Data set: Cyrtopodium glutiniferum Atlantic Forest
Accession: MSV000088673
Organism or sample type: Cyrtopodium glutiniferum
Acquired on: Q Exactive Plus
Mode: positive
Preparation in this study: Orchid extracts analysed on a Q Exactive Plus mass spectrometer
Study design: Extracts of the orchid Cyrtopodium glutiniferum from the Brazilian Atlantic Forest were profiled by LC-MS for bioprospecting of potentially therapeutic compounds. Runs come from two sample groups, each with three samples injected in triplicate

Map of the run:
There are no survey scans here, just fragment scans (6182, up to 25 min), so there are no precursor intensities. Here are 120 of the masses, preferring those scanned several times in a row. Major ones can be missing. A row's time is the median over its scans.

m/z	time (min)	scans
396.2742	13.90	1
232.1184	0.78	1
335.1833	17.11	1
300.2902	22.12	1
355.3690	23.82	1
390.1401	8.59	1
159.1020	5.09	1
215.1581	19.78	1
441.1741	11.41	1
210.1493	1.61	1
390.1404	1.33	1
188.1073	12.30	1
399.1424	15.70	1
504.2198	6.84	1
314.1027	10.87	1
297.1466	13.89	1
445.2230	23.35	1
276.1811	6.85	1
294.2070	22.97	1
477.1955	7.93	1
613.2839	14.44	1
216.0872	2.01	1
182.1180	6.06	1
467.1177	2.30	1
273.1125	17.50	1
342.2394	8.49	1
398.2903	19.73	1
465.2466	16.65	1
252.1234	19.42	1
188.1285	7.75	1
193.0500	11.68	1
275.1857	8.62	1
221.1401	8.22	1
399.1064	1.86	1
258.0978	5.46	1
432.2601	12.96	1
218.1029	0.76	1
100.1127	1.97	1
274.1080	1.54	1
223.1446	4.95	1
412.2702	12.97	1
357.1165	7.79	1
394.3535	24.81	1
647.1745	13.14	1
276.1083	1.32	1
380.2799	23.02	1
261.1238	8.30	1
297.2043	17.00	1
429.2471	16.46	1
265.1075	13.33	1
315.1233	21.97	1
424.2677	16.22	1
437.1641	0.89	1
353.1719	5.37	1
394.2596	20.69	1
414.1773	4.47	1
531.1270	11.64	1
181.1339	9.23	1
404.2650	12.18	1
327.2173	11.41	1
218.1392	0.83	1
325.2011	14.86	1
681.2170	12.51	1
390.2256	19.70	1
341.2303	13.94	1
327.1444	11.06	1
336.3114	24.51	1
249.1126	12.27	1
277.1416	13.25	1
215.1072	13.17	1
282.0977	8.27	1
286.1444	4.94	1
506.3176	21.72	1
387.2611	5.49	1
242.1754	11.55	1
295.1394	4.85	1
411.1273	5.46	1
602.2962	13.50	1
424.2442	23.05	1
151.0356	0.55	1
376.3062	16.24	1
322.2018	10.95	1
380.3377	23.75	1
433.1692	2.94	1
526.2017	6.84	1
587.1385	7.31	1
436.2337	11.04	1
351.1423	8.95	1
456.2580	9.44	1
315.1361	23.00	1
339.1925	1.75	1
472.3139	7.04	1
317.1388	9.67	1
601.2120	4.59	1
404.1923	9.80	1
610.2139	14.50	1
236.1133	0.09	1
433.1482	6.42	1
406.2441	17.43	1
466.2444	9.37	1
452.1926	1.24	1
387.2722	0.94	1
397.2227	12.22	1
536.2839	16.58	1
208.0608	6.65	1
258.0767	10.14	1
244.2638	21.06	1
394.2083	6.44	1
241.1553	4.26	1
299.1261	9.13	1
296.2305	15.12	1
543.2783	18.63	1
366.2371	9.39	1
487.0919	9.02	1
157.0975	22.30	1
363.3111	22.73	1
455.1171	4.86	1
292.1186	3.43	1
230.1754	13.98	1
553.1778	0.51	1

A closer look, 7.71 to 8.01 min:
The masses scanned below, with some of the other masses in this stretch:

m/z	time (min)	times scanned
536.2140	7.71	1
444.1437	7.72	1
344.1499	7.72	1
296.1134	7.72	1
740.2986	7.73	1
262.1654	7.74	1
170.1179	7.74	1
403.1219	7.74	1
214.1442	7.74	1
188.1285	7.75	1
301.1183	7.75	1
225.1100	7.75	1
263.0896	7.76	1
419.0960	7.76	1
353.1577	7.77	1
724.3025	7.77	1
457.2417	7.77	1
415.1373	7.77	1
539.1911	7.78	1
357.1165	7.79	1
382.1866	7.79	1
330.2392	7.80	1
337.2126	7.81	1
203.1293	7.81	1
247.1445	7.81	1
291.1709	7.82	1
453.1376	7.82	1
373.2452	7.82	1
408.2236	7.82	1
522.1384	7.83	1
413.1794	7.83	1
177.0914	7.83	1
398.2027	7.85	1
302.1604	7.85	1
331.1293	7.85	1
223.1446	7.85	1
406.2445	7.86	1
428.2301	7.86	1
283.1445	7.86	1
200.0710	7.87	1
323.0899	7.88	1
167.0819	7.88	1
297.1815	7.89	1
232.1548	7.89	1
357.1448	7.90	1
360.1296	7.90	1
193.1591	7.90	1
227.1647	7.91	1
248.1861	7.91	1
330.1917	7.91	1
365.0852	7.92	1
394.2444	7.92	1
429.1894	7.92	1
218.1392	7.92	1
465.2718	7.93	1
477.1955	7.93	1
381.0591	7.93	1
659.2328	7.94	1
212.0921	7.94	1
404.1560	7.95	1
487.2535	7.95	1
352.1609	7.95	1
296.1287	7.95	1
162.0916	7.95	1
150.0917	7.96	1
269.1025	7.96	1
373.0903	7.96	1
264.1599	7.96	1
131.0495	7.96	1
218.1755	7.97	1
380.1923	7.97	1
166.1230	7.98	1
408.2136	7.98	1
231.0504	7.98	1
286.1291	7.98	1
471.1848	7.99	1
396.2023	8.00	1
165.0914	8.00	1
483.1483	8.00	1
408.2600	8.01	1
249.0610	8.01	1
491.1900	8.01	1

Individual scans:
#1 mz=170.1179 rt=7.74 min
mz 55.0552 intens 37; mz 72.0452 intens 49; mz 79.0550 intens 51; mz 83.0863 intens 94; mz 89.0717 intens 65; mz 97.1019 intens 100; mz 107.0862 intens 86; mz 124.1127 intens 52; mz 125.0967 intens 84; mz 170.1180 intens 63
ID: Ion formula C9H16NO2+; adduct and structure open. Estimated probability 1.00.
Peak assignments: 55.0552: C4H7+ (loss of C5H9NO2); 72.0452: C3H6NO+ (loss of C6H10O); 79.0550: C6H7+ (loss of C3H9NO2); 83.0863: C6H11+ (loss of C3H5NO2); 97.1019: C7H13+ (loss of C2H3NO2); 107.0862: C8H11+ (loss of CH5NO2); 124.1127: C8H14N+ (loss of CH2O2); 125.0967: C8H13O+ (loss of CH3NO); 170.1180: C9H16NO2+ precursor

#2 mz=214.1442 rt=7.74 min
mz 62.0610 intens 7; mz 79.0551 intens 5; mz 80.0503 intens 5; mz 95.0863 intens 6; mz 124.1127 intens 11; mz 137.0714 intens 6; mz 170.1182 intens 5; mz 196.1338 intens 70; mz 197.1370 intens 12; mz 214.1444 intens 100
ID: Ion formula C11H20NO3+; adduct and structure open. Estimated probability 0.97.
Peak assignments: 62.0610: C2H8NO+ (loss of C9H12O2); 79.0551: C6H7+ (loss of C5H13NO3); 80.0503: C5H6N+ (loss of C6H14O3); 95.0863: C7H11+ (loss of C4H9NO3); 124.1127: C8H14N+ (loss of C3H6O3); 170.1182: C9H16NO2+ (loss of C2H4O); 196.1338: C11H18NO2+ (loss of H2O); 214.1444: C11H20NO3+ precursor

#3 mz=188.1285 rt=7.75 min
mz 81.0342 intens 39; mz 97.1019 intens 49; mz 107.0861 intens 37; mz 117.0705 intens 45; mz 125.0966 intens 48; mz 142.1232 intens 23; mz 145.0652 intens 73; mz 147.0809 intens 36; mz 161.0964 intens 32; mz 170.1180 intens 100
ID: Ion formula C9H18NO3+; adduct and structure open. Estimated probability 0.94.
Peak assignments: 81.0342: C5H5O+; 97.1019: C7H13+ (loss of C2H5NO3); 107.0861: C8H11+; 117.0705: C9H9+; 125.0966: C8H13O+ (loss of CH5NO2); 142.1232: C8H16NO+ (loss of CH2O2); 170.1180: C9H16NO2+ (loss of H2O)

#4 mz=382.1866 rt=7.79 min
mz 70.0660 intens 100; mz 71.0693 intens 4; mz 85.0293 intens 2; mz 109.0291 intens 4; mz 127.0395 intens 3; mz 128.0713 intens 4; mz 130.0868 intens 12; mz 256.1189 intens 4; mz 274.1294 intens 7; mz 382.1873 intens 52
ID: Ion formula C19H28NO7+; adduct and structure open. Estimated probability 0.96.
Peak assignments: 70.0660: C4H8N+; 128.0713: C6H10NO2+; 130.0868: C6H12NO2+; 274.1294: C12H20NO6+ (loss of C7H8O); 382.1873: C19H28NO7+ precursor

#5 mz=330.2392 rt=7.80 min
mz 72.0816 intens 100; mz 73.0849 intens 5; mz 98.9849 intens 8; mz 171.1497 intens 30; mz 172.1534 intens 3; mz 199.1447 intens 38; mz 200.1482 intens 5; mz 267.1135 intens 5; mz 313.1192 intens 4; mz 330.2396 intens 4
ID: C16H32N3O4+; most likely C16H31N3O4 as [M+H]+. No structure assigned. Estimated probability 1.00.
Peak assignments: 72.0816: C4H10N+; 171.1497: C9H19N2O+ (loss of C7H13NO3); 199.1447: C10H19N2O2+ (loss of C6H13NO2); 330.2396: C16H32N3O4+ precursor
Chance of each structure for C16H31N3O4 [M+H]+: Val-Val-Leu, CC(C)CC(NC(=O)C(NC(=O)C(N)C(C)C)C(C)C)C(=O)O (0.09); Val-Val-Ile, CCC(C)C(NC(=O)C(NC(=O)C(N)C(C)C)C(C)C)C(=O)O (0.08); something else (0.83)

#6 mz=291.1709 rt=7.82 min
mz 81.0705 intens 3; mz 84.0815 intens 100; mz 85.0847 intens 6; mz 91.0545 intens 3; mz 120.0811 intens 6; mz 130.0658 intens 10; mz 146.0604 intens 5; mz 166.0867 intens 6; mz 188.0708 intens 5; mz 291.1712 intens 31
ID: Ion formula C16H23N2O3+; adduct and structure open. Estimated probability 0.94.
Peak assignments: 84.0815: C5H10N+; 120.0811: C8H10N+ (loss of C8H13NO3); 130.0658: C9H8N+ (loss of C7H15NO3); 146.0604: C9H8NO+ (loss of C7H15NO2); 166.0867: C9H12NO2+ (loss of C7H11NO); 188.0708: C11H10NO2+ (loss of C5H13NO); 291.1712: C16H23N2O3+ precursor

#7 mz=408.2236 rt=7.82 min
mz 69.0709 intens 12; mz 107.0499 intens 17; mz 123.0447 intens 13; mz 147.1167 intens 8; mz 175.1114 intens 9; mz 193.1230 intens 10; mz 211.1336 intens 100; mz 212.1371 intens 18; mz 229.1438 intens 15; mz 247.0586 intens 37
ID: C18H34NO9+; most likely C18H30O9 as [M+NH4]+. No structure assigned. Estimated probability 0.98.
Peak assignments: 69.0709: C5H9+; 107.0499: C7H7O+; 123.0447: C7H7O2+; 147.1167: C11H15+; 193.1230: C12H17O2+; 211.1336: C12H19O3+ (loss of C6H15NO6); 229.1438: C12H21O4+ (loss of C6H13NO5)

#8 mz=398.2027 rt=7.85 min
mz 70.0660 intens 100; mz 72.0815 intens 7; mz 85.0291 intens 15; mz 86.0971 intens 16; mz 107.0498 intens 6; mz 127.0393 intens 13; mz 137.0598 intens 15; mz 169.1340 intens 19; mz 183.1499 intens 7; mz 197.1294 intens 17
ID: By mass alone: 169.1340 C9H17N2O+, 127.0393 C6H7O3+, 107.0498 C7H7O+, 86.0971 C5H12N+, 85.0291 C4H5O2+, 72.0815 C4H10N+, 70.0660 C4H8N+. Possible markers: 86.0971 (leucine or isoleucine immonium), 70.0660 (proline immonium). No confident formula. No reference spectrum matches.

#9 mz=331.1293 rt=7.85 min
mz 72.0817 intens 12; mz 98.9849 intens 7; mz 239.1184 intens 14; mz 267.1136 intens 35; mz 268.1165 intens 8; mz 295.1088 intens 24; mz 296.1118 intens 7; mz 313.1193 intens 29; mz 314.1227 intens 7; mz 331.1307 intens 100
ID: C17H19N2O5+ fits the precursor's mass; [M+H]+ of C17H18N2O5. Structure not assigned.
Peak assignments: 72.0817: C4H10N+; 239.1184: C15H15N2O+ (loss of C2H4O4); 267.1136: C16H15N2O2+ (loss of CH2O2 + H2O); 295.1088: C17H15N2O3+ (loss of 2 H2O); 313.1193: C17H17N2O4+ (loss of H2O); 331.1307: C17H19N2O5+ precursor

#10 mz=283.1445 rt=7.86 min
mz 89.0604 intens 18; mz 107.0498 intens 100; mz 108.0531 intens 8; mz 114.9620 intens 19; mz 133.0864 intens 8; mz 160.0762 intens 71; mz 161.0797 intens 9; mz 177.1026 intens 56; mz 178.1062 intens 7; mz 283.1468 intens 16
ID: C17H19N2O2+; most likely C17H18N2O2 as [M+H]+. No structure assigned. Estimated probability 0.98.
Peak assignments: 107.0498: C7H7O+ (loss of C10H12N2O); 160.0762: C10H10NO+ (loss of C7H9NO); 177.1026: C10H13N2O+ (loss of C7H6O); 283.1468: C17H19N2O2+ precursor
Chance of each structure for C17H18N2O2 [M+H]+: Oc1ccc(CNCCc2c[nH]c3ccc(O)cc23)cc1 (in silico) (0.14); something else (0.86)

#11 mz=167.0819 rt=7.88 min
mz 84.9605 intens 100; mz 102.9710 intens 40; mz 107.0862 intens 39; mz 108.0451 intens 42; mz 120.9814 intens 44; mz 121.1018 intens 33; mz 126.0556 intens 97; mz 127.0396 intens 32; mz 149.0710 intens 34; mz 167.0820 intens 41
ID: Ion formula C8H11N2O2+; adduct and structure open. Estimated probability 0.91.
Peak assignments: 108.0451: C6H6NO+ (loss of C2H5NO); 126.0556: C6H8NO2+ (loss of C2H3N); 149.0710: C8H9N2O+ (loss of H2O); 167.0820: C8H11N2O2+ precursor

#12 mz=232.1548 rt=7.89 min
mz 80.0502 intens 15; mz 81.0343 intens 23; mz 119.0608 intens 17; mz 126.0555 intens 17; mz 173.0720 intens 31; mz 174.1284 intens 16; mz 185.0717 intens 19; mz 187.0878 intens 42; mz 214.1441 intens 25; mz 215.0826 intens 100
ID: Tentative composition C11H22NO4+. Another ion of the same compound would help confirm this. Some main peaks are unassigned, so the spectrum may be mixed.

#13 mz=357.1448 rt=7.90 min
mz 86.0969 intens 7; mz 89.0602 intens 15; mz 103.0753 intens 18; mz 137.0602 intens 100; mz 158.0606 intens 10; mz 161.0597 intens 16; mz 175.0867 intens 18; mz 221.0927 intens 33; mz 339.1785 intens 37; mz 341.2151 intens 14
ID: [M+H]+ of C19H20N2O5; best candidate, uncertain: COc1cc(CNC(Cc2c[nH]c3ccc(O)cc23)C(=O)O)ccc1O. Estimated probability 0.65.
Peak assignments: 86.0969: C5H12N+; 103.0753: C5H11O2+; 137.0602: C8H9O2+; 158.0606: C10H8NO+ (loss of C9H13NO4); 161.0597: C10H9O2+ (loss of C9H12N2O3); 175.0867: C10H11N2O+ (loss of C9H10O4); 221.0927: C11H13N2O3+ (loss of C8H8O2)
Chance of each structure for C19H20N2O5 [M+H]+: COc1cc(CNC(Cc2c[nH]c3ccc(O)cc23)C(=O)O)ccc1O (0.65); something else (0.35)

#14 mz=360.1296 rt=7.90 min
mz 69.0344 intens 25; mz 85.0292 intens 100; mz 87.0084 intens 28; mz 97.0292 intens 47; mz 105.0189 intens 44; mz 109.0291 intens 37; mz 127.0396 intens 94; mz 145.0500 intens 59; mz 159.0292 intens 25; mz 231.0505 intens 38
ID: Ion formula C15H22NO9+; adduct and structure open. Estimated probability 1.00.
Peak assignments: 69.0344: C4H5O+; 85.0292: C4H5O2+; 87.0084: C3H3O3+; 97.0292: C5H5O2+; 105.0189: C3H5O4+; 109.0291: C6H5O2+; 127.0396: C6H7O3+; 145.0500: C6H9O4+; 159.0292: C6H7O5+; 231.0505: C9H11O7+ (loss of C6H11NO2)

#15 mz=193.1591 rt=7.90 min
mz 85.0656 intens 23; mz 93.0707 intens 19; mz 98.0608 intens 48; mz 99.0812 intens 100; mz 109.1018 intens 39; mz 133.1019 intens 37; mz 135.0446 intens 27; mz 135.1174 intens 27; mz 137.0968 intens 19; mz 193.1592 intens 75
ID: C13H21O+; most likely C13H20O as [M+H]+. No structure assigned. Estimated probability 0.72.
Peak assignments: 85.0656: C5H9O+ (loss of C8H12); 93.0707: C7H9+ (loss of C6H12O); 99.0812: C6H11O+ (loss of C7H10); 109.1018: C8H13+ (loss of C5H8O); 133.1019: C10H13+ (loss of C3H8O); 135.1174: C10H15+ (loss of C3H6O); 137.0968: C9H13O+ (loss of C4H8); 193.1592: C13H21O+ precursor
Chance of each structure for C13H20O [M+H]+: Ionone, CC(=O)C=CC1C(C)=CCCC1(C)C (0.06); pseudoionone, CC(=O)C=CC=C(C)CCC=C(C)C (0.06); Edulan II, CC1CC=C2C(C)(C)CC=CC2(C)O1 (0.03); something else (0.85)

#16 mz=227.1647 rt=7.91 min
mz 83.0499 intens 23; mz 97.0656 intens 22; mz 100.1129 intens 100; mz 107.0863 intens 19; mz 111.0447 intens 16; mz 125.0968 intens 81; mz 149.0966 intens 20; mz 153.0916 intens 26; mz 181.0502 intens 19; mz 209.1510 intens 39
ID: C13H23O3+; most likely C13H22O3 as [M+H]+. No structure assigned. Estimated probability 0.96.
Peak assignments: 83.0499: C5H7O+ (loss of C8H16O2); 97.0656: C6H9O+ (loss of C7H14O2); 107.0863: C8H11+ (loss of C5H12O3); 111.0447: C6H7O2+ (loss of C7H16O); 125.0968: C8H13O+ (loss of C5H10O2); 149.0966: C10H13O+; 153.0916: C9H13O2+ (loss of C4H10O)

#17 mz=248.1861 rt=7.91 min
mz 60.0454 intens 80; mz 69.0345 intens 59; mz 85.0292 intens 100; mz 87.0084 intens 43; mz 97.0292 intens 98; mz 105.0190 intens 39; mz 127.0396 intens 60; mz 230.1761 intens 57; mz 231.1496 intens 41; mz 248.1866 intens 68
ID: Precursor loses H2O to 230.1761. By mass alone: 105.0190 C3H5O4+. No confident formula. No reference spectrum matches.

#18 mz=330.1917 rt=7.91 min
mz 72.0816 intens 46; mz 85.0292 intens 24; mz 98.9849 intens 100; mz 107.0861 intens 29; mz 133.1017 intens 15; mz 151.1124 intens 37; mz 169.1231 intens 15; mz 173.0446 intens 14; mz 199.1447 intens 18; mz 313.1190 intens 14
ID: Tentative composition C16H28NO6+. Another ion of the same compound would help confirm this. Estimated probability 0.79.
Peak assignments: 72.0816: C4H10N+; 85.0292: C4H5O2+; 107.0861: C8H11+; 133.1017: C10H13+ (loss of C6H15NO6); 151.1124: C10H15O+ (loss of C6H13NO5); 169.1231: C10H17O2+ (loss of C6H11NO4); 173.0446: C7H9O5+ (loss of C9H19NO)

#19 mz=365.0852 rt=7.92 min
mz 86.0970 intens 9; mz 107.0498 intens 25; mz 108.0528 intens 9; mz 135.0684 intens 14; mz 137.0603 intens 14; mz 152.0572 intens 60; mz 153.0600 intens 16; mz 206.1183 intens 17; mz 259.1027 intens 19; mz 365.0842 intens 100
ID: By mass alone: 107.0498 C7H7O+, 86.0970 C5H12N+. Possible markers: 86.0970 (leucine or isoleucine immonium). No confident formula. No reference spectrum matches.

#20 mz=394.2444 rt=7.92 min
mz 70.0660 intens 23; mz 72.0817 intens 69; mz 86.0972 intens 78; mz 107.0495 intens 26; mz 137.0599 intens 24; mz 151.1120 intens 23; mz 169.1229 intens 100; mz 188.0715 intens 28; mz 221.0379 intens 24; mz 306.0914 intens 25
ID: Ion formula C18H36NO8+; adduct and structure open. A better scan would help confirm this. Estimated probability 0.94.
Peak assignments: 107.0495: C7H7O+; 137.0599: C8H9O2+; 151.1120: C10H15O+; 169.1229: C10H17O2+; 188.0715: C11H10NO2+

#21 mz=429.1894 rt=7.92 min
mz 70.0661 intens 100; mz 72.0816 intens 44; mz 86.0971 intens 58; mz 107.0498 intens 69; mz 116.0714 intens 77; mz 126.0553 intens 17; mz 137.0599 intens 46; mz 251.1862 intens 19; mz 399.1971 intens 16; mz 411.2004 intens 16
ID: By mass alone: 126.0553 C6H8NO2+, 116.0714 C5H10NO2+, 107.0498 C7H7O+, 86.0971 C5H12N+, 72.0816 C4H10N+. Possible markers: 86.0971 (leucine or isoleucine immonium). No confident formula. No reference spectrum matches.

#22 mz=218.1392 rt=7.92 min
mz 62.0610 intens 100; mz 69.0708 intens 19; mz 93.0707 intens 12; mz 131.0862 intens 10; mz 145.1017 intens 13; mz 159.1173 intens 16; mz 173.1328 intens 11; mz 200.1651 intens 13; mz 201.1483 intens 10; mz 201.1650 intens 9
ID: Ion formula C10H20NO4+; adduct and structure open. Estimated probability 0.97.
Peak assignments: 62.0610: C2H8NO+ (loss of C8H12O3); 69.0708: C5H9+ (loss of C5H11NO4); 93.0707: C7H9+

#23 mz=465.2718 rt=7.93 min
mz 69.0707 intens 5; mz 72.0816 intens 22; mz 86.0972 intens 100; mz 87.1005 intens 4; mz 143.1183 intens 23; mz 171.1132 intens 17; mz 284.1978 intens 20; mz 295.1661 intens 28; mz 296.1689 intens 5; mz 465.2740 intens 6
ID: C23H37N4O6+; most likely C23H36N4O6 as [M+H]+. No structure assigned. Estimated probability 0.99. Class: Polypeptides.
Peak assignments: 69.0707: C5H9+; 72.0816: C4H10N+; 86.0972: C5H12N+; 143.1183: C7H15N2O+; 171.1132: C8H15N2O2+; 284.1978: C14H26N3O3+ (loss of C9H11NO3); 295.1661: C15H23N2O4+ (loss of C8H14N2O2); 465.2740: C23H37N4O6+ precursor

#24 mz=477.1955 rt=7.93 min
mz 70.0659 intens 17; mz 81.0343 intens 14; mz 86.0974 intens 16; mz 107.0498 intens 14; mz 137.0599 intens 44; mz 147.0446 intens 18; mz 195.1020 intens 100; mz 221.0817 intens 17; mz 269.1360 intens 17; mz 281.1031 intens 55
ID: By mass alone: 107.0498 C7H7O+, 86.0974 C5H12N+, 81.0343 C5H5O+, 70.0659 C4H8N+. Possible markers: 86.0974 (leucine or isoleucine immonium), 70.0659 (proline immonium). No confident formula. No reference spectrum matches.

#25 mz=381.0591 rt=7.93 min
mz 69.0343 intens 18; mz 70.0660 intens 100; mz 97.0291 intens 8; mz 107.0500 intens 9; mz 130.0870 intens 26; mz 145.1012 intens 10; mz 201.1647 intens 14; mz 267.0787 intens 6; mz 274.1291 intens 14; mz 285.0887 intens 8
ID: By mass alone: 130.0870 C6H12NO2+, 107.0500 C7H7O+, 97.0291 C5H5O2+, 70.0660 C4H8N+, 69.0343 C4H5O+. Possible markers: 70.0660 (proline immonium). No confident formula. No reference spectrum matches.

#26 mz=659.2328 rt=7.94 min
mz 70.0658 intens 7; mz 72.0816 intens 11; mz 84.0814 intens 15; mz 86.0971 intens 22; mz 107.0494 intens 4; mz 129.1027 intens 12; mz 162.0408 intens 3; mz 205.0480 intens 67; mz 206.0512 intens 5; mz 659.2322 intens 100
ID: By mass alone: 129.1027 C6H13N2O+, 107.0494 C7H7O+, 86.0971 C5H12N+, 84.0814 C5H10N+, 72.0816 C4H10N+, 70.0658 C4H8N+. Possible markers: 86.0971 (leucine or isoleucine immonium), 84.0814 (lysine or pipecolate immonium). No confident formula. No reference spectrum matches.

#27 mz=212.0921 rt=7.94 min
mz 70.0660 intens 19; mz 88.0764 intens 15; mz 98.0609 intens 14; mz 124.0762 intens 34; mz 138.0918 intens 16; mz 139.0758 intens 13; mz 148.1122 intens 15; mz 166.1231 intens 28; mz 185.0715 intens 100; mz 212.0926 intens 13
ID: Tentative composition C10H14NO4+.

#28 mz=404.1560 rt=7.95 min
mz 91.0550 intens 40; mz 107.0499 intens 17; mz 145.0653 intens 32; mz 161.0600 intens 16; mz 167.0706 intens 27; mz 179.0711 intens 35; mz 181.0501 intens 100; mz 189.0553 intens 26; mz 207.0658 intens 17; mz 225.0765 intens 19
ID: C17H26NO10+; most likely C17H22O10 as [M+NH4]+. No structure assigned. Estimated probability 0.80.
Peak assignments: 91.0550: C7H7+; 107.0499: C7H7O+; 145.0653: C10H9O+; 161.0600: C10H9O2+; 167.0706: C9H11O3+; 179.0711: C10H11O3+; 181.0501: C9H9O4+; 189.0553: C11H9O3+; 207.0658: C11H11O4+ (loss of C6H15NO6); 225.0765: C11H13O5+ (loss of C6H13NO5)

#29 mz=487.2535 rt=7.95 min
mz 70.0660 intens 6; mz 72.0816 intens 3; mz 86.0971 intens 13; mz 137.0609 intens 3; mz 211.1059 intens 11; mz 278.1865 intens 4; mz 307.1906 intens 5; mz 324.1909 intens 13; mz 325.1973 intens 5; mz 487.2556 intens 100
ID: Elutes with scan 23, and the two masses fit one molecule, C23H36N4O6, as [M+H]+ there and [M+Na]+ here. That would make the ion C23H36N4NaO6+.
Peak assignments: 70.0660: C4H8N+; 72.0816: C4H10N+; 86.0971: C5H12N+; 137.0609: C8H9O2+; 211.1059: C8H16N2NaO3+; 307.1906: C17H24N4Na+ (loss of C6H12O6); 324.1909: C14H27N3NaO4+ (loss of C9H9NO2); 487.2556: C23H36N4NaO6+ precursor

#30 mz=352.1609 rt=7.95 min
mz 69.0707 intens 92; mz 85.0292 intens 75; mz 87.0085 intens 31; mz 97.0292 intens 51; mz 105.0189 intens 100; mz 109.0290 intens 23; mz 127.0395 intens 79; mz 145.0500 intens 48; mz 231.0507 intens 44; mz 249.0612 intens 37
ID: C14H26NO9+; most likely C14H22O9 as [M+NH4]+. No structure assigned. Estimated probability 0.99.
Peak assignments: 69.0707: C5H9+; 85.0292: C4H5O2+; 87.0085: C3H3O3+; 97.0292: C5H5O2+; 105.0189: C3H5O4+; 109.0290: C6H5O2+; 127.0395: C6H7O3+; 145.0500: C6H9O4+; 249.0612: C9H13O8+ (loss of C5H13NO)
Chance of each structure for C14H22O9 [M+NH4]+: CC(C)=CCOC1OC(COC(=O)CC(=O)O)C(O)C(O)C1O (in silico) (0.10); C=CC(C)(C)OC1OC(COC(=O)CC(=O)O)C(O)C(O)C1O (in silico) (0.04); something else (0.86)

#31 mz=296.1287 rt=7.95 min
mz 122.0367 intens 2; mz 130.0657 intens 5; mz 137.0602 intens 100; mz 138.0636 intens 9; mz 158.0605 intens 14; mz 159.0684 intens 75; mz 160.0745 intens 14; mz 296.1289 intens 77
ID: C18H18NO3+; most likely C18H17NO3 as [M+H]+. No structure assigned. Estimated probability 0.99.
Peak assignments: 130.0657: C9H8N+ (loss of C9H10O3); 137.0602: C8H9O2+ (loss of C10H9NO); 158.0605: C10H8NO+ (loss of C8H10O2); 159.0684: C10H9NO+•; 296.1289: C18H18NO3+ precursor

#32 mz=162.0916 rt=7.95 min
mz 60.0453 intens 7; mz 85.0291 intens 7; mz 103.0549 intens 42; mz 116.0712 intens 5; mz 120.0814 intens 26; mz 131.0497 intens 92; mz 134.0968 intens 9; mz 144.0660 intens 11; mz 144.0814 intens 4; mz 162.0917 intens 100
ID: Ion formula C10H12NO+; adduct and structure open. Estimated probability 0.99.
Peak assignments: 60.0453: C2H6NO+ (loss of C8H6); 103.0549: C8H7+ (loss of C2H5NO); 120.0814: C8H10N+ (loss of C2H2O); 131.0497: C9H7O+ (loss of CH5N); 134.0968: C9H12N+ (loss of CO); 144.0814: C10H10N+ (loss of H2O); 162.0917: C10H12NO+ precursor

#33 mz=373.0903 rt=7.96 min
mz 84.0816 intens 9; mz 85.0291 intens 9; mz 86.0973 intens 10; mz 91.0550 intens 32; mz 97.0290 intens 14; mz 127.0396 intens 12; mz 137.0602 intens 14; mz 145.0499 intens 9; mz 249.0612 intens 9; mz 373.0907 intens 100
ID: Elutes with scan 30, and the two masses fit one molecule, C14H22O9, as [M+NH4]+ there and [M+K]+ here. Without that clue: By mass alone: 127.0396 C6H7O3+, 97.0290 C5H5O2+, 91.0550 C7H7+, 86.0973 C5H12N+, 85.0291 C4H5O2+, 84.0816 C5H10N+. Possible markers: 91.0550 (benzyl or tropylium), 86.0973 (leucine or isoleucine immonium), 84.0816 (lysine or pipecolate immonium). No confident formula. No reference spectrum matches.

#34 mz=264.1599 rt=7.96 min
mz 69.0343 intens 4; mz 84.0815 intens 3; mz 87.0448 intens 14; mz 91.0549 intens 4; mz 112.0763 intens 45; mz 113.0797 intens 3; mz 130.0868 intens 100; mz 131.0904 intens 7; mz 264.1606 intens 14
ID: Ion formula C15H22NO3+; adduct and structure open. Estimated probability 1.00.
Peak assignments: 87.0448: C4H7O2+ (loss of C11H15NO); 112.0763: C6H10NO+ (loss of C9H12O2); 130.0868: C6H12NO2+ (loss of C9H10O); 264.1606: C15H22NO3+ precursor

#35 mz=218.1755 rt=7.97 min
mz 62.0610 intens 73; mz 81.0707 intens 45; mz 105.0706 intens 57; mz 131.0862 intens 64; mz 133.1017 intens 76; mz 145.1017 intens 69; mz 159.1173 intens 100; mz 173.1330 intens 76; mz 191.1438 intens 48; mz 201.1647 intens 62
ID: C11H24NO3+; most likely C11H23NO3 as [M+H]+. No structure assigned. Estimated probability 0.93.
Peak assignments: 62.0610: C2H8NO+ (loss of C9H16O2); 81.0707: C6H9+; 105.0706: C8H9+; 133.1017: C10H13+

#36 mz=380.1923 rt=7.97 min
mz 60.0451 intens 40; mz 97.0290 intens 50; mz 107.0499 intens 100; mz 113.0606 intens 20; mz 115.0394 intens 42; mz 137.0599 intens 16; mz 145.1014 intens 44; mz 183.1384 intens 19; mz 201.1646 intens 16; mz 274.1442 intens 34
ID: Tentative composition C16H30NO9+. Another ion of the same compound would help confirm this. Estimated probability 0.78.
Peak assignments: 60.0451: C2H6NO+; 97.0290: C5H5O2+; 107.0499: C7H7O+; 113.0606: C6H9O2+; 115.0394: C5H7O3+; 137.0599: C8H9O2+; 145.1014: C11H13+; 183.1384: C11H19O2+ (loss of C5H11NO7); 201.1646: C15H21+

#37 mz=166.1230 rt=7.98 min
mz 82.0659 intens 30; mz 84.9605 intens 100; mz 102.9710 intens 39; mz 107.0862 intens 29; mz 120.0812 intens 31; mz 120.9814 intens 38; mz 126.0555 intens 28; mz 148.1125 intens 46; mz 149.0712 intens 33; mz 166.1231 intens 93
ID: Ion formula C10H16NO+; adduct and structure open. Estimated probability 0.97.
Peak assignments: 82.0659: C5H8N+ (loss of C5H8O); 107.0862: C8H11+ (loss of C2H5NO); 120.0812: C8H10N+ (loss of C2H6O); 148.1125: C10H14N+ (loss of H2O); 166.1231: C10H16NO+ precursor

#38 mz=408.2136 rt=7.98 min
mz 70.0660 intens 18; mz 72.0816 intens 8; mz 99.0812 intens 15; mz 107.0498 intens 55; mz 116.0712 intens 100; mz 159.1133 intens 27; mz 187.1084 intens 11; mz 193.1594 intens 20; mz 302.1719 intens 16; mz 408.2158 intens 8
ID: C20H30N3O6+; most likely C20H29N3O6 as [M+H]+. No structure assigned. Estimated probability 0.93. Class: Carboxylic acids and derivatives.
Peak assignments: 70.0660: C4H8N+; 72.0816: C4H10N+; 99.0812: C6H11O+; 107.0498: C7H7O+; 116.0712: C5H10NO2+; 159.1133: C7H15N2O2+; 187.1084: C8H15N2O3+; 193.1594: C13H21O+; 302.1719: C13H24N3O5+ (loss of C7H6O); 408.2158: C20H30N3O6+ precursor

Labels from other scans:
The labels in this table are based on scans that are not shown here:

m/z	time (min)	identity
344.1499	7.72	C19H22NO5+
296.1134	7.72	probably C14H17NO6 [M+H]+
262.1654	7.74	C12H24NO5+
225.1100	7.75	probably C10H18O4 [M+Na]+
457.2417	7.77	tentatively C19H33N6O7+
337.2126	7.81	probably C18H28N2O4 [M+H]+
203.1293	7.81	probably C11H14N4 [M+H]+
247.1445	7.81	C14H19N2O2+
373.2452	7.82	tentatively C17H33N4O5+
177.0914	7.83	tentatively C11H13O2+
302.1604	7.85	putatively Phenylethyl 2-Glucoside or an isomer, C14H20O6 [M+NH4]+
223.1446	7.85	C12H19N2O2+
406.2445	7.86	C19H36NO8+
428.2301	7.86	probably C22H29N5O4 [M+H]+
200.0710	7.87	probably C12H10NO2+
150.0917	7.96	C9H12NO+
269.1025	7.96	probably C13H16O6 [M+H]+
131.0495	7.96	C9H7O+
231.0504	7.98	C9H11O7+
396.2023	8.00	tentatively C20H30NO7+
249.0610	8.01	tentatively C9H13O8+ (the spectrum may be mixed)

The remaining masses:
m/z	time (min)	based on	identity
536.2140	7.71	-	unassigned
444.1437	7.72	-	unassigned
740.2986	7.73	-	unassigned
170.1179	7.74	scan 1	C9H16NO2+
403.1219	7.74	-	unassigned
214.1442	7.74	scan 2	C11H20NO3+
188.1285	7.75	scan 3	C9H18NO3+
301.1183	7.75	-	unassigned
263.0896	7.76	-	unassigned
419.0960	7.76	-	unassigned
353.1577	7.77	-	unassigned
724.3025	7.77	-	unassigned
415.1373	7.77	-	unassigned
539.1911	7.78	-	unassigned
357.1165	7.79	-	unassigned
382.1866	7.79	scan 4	C19H28NO7+
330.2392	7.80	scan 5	probably C16H31N3O4 [M+H]+
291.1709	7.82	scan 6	C16H23N2O3+
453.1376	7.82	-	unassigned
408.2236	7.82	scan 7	probably C18H30O9 [M+NH4]+
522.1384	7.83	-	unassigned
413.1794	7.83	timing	probably [M+Na]+ of the molecule that gives 408.2236 (C18H30O9)
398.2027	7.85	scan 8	unassigned
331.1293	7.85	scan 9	probably C17H18N2O5 [M+H]+
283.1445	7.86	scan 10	probably C17H18N2O2 [M+H]+
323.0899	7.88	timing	probably [M+K]+ of the molecule that gives 302.1604 (putatively Phenylethyl 2-Glucoside or an isomer)
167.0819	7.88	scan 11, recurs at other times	C8H11N2O2+ (perhaps background, or a peak's tail)
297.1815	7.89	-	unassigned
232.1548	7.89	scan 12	tentatively C11H22NO4+ (the spectrum may be mixed)
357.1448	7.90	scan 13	tentatively COc1cc(CNC(Cc2c[nH]c3ccc(O)cc23)C(=O)O)ccc1O, C19H20N2O5 [M+H]+
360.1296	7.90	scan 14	C15H22NO9+
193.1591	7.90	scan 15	probably C13H20O [M+H]+
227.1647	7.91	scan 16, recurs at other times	probably C13H22O3 [M+H]+ (perhaps background, or a peak's tail)
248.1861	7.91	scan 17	unassigned
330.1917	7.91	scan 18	tentatively C16H28NO6+
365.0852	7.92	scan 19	unassigned
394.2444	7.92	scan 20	probably C18H36NO8+
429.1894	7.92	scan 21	unassigned
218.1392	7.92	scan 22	C10H20NO4+
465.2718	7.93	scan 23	probably C23H36N4O6 [M+H]+
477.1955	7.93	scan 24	unassigned
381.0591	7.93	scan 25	unassigned
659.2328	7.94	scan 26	unassigned
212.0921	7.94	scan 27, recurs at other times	tentatively C10H14NO4+ (perhaps background, or a peak's tail)
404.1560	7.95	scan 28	probably C17H22O10 [M+NH4]+
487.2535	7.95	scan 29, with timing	probably [M+Na]+ of the molecule that gives 465.2718 (C23H36N4O6)
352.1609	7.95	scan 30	probably C14H22O9 [M+NH4]+
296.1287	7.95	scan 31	probably C18H17NO3 [M+H]+
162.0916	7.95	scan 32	C10H12NO+
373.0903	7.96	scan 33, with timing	probably [M+K]+ of the molecule that gives 352.1609 (C14H22O9)
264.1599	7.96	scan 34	C15H22NO3+
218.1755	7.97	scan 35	probably C11H23NO3 [M+H]+
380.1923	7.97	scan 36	tentatively C16H30NO9+
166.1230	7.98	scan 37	C10H16NO+
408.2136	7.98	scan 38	probably C20H29N3O6 [M+H]+
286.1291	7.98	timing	probably [M+NH4]+ of the molecule that gives 269.1025 (C13H16O6)
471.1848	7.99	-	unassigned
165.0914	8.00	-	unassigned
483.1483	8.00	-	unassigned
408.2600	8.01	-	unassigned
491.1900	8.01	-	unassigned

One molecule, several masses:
- At 7.82 min, 2 masses probably come from one molecule, C18H30O9: 408.2236 [M+NH4]+ and 413.1794 [M+Na]+.
- At 7.85 min, 2 masses probably come from one molecule, putatively Phenylethyl 2-Glucoside or an isomer (C14H20O6): 302.1604 [M+NH4]+ and 323.0899 [M+K]+.
- At 7.93 min, 2 masses probably come from one molecule, C23H36N4O6: 465.2718 [M+H]+ and 487.2535 [M+Na]+.
- At 7.95 min, 2 masses probably come from one molecule, C14H22O9: 352.1609 [M+NH4]+ and 373.0903 [M+K]+.
- At 7.96 min, 2 masses probably come from one molecule, C13H16O6: 269.1025 [M+H]+ and 286.1291 [M+NH4]+.